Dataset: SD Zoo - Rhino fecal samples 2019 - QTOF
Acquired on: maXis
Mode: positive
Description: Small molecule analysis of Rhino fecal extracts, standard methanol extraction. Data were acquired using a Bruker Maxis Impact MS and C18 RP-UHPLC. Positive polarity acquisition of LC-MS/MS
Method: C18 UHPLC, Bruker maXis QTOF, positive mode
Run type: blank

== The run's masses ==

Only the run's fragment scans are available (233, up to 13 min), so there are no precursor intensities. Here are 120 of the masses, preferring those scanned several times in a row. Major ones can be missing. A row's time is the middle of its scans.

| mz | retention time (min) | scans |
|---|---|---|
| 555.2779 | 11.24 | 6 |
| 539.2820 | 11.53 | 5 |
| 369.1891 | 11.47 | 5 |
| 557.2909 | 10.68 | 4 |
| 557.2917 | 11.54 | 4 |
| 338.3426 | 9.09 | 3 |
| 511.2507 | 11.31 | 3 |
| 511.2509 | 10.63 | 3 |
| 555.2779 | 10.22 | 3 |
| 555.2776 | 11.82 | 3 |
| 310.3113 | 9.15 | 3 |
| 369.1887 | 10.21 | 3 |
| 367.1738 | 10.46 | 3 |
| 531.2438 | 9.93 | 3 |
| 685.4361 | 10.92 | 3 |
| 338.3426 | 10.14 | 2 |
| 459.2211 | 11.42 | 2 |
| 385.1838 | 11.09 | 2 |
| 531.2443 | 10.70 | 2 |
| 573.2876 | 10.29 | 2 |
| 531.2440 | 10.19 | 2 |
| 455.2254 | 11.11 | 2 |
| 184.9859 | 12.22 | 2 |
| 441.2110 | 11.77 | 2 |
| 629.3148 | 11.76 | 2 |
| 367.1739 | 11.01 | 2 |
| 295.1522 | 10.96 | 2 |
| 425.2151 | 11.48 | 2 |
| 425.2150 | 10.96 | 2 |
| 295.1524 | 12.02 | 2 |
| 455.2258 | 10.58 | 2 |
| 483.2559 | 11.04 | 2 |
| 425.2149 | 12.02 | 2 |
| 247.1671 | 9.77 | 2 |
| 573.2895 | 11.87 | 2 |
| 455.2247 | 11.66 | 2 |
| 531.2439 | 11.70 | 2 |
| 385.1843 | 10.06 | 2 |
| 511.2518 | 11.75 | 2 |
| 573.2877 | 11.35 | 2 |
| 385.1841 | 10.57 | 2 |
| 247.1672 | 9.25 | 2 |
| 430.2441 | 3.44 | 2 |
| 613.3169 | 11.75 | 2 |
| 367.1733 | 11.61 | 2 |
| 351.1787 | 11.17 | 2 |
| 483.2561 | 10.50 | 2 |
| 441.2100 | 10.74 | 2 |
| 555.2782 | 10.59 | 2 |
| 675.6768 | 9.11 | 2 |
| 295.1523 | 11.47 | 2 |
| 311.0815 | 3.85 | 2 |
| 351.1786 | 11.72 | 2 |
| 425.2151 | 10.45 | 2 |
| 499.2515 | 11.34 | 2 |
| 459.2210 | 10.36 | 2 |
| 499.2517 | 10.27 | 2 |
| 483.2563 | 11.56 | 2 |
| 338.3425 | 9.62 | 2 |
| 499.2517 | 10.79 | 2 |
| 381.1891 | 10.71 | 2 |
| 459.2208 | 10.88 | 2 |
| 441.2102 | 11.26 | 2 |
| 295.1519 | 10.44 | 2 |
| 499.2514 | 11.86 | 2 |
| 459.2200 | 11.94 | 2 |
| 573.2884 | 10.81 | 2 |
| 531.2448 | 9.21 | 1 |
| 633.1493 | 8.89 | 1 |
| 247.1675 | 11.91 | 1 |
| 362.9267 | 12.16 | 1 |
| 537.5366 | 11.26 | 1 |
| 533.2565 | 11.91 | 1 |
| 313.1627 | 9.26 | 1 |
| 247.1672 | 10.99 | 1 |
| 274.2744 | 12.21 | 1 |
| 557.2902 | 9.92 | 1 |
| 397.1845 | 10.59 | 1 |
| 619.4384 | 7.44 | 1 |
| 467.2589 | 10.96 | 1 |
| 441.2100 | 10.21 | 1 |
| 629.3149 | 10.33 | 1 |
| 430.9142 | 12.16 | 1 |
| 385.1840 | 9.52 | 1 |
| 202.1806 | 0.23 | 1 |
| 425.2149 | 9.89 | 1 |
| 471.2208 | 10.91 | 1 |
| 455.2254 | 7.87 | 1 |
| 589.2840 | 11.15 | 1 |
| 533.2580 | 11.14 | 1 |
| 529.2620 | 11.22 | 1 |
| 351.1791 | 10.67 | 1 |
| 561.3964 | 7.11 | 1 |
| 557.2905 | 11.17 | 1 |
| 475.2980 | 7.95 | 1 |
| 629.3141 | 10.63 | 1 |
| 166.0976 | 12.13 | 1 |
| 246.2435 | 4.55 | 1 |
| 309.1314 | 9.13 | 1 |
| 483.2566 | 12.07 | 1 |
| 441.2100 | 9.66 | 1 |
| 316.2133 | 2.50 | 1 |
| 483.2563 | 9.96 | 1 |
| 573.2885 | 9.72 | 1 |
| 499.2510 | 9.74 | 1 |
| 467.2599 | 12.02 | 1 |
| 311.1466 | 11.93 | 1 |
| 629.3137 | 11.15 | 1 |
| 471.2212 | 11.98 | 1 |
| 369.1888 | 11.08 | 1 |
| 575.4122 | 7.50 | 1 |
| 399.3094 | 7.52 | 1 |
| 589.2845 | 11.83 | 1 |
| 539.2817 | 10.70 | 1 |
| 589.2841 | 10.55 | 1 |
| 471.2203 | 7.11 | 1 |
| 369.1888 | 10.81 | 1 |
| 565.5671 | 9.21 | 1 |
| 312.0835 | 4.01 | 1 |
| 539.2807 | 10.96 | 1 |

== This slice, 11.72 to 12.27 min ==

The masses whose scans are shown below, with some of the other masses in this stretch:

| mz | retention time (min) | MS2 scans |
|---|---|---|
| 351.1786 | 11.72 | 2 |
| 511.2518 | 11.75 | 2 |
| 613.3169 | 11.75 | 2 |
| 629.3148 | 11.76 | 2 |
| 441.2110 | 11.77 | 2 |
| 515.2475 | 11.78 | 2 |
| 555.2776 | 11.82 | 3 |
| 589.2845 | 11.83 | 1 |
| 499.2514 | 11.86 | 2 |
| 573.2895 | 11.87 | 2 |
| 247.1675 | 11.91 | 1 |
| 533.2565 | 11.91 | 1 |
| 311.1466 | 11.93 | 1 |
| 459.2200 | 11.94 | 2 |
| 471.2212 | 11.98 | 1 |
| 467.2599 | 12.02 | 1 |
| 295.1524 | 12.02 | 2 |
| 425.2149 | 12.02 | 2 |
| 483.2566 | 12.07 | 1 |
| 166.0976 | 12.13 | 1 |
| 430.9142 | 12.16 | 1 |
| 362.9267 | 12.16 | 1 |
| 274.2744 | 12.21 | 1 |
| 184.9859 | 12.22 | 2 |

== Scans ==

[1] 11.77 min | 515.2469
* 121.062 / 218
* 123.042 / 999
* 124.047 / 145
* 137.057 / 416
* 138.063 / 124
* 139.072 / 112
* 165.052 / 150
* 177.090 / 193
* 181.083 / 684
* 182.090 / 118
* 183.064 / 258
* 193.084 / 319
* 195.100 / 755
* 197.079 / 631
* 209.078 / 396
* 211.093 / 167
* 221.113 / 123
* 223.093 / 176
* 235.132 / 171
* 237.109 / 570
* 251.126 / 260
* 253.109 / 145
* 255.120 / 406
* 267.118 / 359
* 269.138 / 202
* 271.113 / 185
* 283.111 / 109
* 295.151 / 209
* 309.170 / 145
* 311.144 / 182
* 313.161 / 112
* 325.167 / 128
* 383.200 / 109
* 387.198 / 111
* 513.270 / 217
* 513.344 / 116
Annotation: Ion formula probably C21H35N6O9+. This spectrum alone may not be enough to confirm it. Confidence 0.60.
Assigned peaks: 221.113: C8H17N2O5+; 383.200: C15H31N2O9+; 387.198: C15H27N6O6+

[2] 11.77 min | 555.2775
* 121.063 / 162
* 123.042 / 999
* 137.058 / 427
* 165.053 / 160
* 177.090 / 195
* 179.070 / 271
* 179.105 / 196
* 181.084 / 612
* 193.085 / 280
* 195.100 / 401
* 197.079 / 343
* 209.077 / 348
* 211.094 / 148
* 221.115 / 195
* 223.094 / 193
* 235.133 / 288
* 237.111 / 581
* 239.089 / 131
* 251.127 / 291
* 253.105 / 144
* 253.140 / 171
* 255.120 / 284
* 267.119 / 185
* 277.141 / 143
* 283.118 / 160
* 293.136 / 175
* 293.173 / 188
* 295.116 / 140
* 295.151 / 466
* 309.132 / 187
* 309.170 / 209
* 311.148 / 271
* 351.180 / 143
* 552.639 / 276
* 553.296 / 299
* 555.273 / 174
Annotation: Candidate ion formulas, none certain: C26H44NaO11+ 0.11. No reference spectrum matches.

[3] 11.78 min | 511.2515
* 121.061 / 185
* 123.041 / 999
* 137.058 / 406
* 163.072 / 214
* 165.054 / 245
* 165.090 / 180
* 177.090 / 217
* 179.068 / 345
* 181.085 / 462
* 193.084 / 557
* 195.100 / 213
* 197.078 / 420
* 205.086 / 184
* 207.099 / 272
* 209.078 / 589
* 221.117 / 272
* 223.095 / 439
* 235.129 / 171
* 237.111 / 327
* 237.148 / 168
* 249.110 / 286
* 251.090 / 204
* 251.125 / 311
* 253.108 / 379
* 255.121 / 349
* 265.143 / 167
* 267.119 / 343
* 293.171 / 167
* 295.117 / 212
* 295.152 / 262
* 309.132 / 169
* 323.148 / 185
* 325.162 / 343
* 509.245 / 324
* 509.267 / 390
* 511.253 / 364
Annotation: Ion formula probably C22H35N6O8+. This spectrum alone may not be enough to confirm it. Confidence 0.67.
Structure candidates for C22H34N6O8 [M+H]+, most likely first: CC(NC(=O)C1CCCN1C(=O)CNC(=O)C1CC(O)CN1C(=O)C1CCCN1C(=O)CN)C(=O)O 45%; not listed 55%
Assigned peaks: 165.090: C10H13O2+; 205.086: C12H13O3+; 221.117: C13H17O3+; 237.148: C14H21O3+; 511.253: precursor

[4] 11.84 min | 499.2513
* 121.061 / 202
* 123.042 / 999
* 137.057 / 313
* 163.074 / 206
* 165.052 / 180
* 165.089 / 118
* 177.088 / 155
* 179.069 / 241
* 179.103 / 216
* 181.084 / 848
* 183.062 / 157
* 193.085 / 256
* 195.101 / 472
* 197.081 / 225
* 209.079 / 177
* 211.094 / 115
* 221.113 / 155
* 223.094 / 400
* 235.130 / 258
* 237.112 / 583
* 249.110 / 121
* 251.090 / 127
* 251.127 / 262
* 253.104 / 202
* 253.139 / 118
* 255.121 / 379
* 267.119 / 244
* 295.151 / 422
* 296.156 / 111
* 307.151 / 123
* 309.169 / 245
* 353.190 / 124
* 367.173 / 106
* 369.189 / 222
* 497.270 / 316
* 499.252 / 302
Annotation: Ion formula probably C23H40NaO10+. This scan alone may not settle the call. Confidence 0.73.
Assigned peaks: 165.089: C8H14NaO2+; 211.094: C9H16NaO4+; 249.110: C12H18NaO4+; 253.104: C11H18NaO5+; 307.151: C15H24NaO5+; 367.173: C17H28NaO7+; 499.252: precursor

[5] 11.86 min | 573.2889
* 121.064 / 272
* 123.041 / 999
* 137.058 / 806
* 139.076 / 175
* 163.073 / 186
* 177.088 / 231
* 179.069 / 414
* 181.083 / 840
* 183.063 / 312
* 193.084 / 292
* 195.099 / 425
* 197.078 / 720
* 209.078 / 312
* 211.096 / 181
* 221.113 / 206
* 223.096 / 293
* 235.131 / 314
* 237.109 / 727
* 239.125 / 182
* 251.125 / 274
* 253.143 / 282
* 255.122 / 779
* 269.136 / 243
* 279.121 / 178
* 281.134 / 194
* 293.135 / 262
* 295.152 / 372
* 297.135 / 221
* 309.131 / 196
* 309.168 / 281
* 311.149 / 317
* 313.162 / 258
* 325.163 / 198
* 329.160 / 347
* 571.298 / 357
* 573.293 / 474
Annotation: Candidate ion formulas, none certain: C26H46NaO12+ 0.10. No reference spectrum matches.

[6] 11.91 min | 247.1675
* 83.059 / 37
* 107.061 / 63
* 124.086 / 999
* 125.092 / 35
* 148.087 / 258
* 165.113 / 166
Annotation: Ion formula probably C12H19N6+. Confidence 0.74.
Assigned peaks: 107.061: C6H7N2+; 124.086: C6H10N3+; 148.087: C8H10N3+ loss of C4H9N3; 165.113: C8H13N4+ loss of C4H6N2

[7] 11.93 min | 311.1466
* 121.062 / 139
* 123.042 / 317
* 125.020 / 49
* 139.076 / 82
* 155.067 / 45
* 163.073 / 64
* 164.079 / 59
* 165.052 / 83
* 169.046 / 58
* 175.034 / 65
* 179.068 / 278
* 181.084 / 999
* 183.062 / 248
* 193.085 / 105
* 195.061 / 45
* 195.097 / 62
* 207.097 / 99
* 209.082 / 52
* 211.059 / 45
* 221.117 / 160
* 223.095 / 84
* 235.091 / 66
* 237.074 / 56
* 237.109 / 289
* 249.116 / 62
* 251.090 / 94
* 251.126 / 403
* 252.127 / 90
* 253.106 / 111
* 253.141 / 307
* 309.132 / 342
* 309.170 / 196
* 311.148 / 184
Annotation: Likely formula C14H24O6 ([M+Na]+, ion C14H24NaO6+). This scan alone may not settle the call. Confidence 0.73.
Assigned peaks: 125.020: C4H6NaO3+; 139.076: C8H11O2+; 169.046: C6H10NaO4+; 211.059: C8H12NaO5+; 221.117: C13H17O3+; 237.074: C10H14NaO5+ loss of C4H10O; 251.090: C11H16NaO5+ loss of C3H8O

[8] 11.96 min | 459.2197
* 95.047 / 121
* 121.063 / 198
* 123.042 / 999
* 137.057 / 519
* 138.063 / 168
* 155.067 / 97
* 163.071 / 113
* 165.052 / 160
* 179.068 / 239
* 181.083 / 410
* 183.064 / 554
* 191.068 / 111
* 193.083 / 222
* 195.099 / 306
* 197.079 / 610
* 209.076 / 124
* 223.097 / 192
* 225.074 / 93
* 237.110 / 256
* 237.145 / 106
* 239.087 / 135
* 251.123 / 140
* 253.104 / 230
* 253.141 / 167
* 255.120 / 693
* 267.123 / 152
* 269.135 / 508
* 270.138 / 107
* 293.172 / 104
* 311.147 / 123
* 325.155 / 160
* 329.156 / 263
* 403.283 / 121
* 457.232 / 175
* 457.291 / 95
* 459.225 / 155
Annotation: Ion formula probably C20H36NaO10+. Another ion of the same compound would help confirm this. Confidence 0.64.
Assigned peaks: 95.047: C4H8NaO+; 155.067: C6H12NaO3+; 191.068: C9H12NaO3+; 225.074: C9H14NaO5+; 237.145: C12H22NaO3+; 253.104: C11H18NaO5+; 269.135: C12H22NaO5+; 293.172: C15H26NaO4+; 329.156: C14H26NaO7+; 459.225: precursor

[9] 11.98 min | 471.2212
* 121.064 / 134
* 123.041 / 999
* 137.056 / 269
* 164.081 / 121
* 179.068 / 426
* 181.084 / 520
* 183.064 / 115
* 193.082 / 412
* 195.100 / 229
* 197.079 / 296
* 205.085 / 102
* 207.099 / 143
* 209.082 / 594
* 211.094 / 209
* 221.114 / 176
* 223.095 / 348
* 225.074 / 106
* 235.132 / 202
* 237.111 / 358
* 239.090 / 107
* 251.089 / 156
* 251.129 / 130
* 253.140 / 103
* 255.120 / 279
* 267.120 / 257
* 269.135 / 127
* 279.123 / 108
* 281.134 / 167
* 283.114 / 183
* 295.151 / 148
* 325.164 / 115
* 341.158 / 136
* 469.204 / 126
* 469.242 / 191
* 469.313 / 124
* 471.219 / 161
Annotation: Precursor loses C6H10O4 to 325.164. Candidate ion formulas, none certain: C21H36NaO10+ 0.14. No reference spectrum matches.

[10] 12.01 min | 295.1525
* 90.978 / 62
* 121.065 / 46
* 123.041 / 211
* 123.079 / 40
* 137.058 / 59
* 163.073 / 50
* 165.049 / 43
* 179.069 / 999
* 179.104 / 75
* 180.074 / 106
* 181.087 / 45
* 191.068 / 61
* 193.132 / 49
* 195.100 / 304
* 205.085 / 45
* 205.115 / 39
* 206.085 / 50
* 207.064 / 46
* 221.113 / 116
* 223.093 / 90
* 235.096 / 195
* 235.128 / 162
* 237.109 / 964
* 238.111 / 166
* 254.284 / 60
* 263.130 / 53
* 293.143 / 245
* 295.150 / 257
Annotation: Ion formula probably C14H24NaO5+. Confidence 0.80.
Structure candidates for C14H24O5 [M+Na]+, most likely first: 1,2-bis[(4S)-2,2-dimethyl-1,3-dioxolan-4-yl]but-3-en-2-ol, C=CC(O)(CC1COC(C)(C)O1)C1COC(C)(C)O1 16%; not listed 84%
Assigned peaks: 191.068: C9H12NaO3+; 207.064: C9H12NaO4+ loss of C5H12O; 221.113: C11H18NaO3+ loss of C3H6O2; 235.096: C11H16NaO4+ loss of C3H8O

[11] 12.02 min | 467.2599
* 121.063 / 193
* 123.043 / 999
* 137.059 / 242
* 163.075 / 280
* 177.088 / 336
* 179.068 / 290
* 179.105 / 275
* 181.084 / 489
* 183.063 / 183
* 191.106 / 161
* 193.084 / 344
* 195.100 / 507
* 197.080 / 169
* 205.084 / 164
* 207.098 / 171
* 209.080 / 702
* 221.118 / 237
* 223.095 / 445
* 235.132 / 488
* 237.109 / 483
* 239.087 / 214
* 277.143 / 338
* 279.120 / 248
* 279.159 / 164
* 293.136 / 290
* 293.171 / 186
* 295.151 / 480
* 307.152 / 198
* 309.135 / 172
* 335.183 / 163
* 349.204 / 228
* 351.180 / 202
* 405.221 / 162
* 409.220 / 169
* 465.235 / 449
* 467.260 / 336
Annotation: Candidate ion formulas, none certain: C23H40NaO8+ 0.09. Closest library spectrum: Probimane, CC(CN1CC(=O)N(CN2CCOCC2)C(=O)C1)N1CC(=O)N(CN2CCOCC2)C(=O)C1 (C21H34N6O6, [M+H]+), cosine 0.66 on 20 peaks; too weak to name it.

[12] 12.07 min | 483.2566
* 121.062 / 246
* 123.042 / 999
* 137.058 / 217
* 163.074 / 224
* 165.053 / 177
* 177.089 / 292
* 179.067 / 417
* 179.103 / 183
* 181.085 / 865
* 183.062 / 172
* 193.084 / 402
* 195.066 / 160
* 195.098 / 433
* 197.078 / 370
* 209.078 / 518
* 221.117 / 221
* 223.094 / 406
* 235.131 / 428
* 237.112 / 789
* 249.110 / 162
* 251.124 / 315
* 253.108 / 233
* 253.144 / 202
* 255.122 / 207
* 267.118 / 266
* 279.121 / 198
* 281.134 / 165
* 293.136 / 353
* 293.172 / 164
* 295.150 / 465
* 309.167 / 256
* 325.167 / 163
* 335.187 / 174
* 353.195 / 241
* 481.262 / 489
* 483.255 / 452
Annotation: Candidate ion formulas, none certain: C23H40NaO9+ 0.08. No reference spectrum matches.

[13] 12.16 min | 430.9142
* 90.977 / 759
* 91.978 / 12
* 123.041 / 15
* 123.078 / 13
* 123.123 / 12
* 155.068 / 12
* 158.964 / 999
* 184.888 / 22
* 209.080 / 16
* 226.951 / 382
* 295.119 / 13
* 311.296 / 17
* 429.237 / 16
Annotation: Likely salt cluster ion. Confidence 0.80.

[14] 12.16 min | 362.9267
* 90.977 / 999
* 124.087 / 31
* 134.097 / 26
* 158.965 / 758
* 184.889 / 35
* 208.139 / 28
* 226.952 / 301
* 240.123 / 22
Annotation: Likely salt cluster ion. Confidence 0.80.

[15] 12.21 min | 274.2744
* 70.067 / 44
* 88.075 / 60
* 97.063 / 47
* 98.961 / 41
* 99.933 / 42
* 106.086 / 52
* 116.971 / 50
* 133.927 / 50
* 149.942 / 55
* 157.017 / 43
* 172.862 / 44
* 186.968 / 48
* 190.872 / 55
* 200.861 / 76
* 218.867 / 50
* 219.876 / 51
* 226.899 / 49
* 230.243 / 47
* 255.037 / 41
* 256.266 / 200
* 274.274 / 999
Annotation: The ion is C16H36NO2+.

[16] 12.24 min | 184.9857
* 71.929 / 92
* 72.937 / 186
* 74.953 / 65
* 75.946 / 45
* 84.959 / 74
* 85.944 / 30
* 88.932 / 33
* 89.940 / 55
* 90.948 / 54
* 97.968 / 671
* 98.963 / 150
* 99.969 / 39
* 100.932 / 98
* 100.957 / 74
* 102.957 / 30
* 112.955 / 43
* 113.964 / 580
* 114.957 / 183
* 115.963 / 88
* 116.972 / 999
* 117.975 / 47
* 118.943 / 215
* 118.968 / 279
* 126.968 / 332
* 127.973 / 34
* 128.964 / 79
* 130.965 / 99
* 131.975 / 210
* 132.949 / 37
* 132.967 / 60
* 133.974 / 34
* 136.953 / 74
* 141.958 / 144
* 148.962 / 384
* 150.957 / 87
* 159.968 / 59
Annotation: Likely inorganic or metal-containing ion. Confidence 0.80.

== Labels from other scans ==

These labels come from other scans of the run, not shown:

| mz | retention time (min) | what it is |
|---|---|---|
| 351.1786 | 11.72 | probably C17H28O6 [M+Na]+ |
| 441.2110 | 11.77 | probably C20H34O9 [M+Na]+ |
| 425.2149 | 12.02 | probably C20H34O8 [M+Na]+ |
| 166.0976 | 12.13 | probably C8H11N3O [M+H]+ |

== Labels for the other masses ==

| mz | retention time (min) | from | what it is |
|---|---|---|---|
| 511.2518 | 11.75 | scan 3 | tentatively C22H35N6O8+ |
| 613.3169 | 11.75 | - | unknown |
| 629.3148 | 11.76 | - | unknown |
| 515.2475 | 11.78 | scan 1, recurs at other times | tentatively C21H35N6O9+ (perhaps background, or a peak's tail) |
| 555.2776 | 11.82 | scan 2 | unknown |
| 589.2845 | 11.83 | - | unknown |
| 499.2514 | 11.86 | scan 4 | tentatively C23H40NaO10+ |
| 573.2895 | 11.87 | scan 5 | unknown |
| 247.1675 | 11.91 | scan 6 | tentatively C12H19N6+ |
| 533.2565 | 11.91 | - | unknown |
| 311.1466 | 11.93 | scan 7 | probably C14H24O6 [M+Na]+ |
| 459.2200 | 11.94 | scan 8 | tentatively C20H36NaO10+ |
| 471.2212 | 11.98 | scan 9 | unknown |
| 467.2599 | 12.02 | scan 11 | unknown |
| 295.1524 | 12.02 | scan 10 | tentatively C14H24NaO5+ |
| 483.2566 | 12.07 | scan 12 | unknown |
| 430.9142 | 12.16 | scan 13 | probably a salt cluster ion |
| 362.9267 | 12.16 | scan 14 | probably a salt cluster ion |
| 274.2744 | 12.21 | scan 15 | probably C16H36NO2+ |
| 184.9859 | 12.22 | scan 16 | probably an inorganic or metal-containing ion |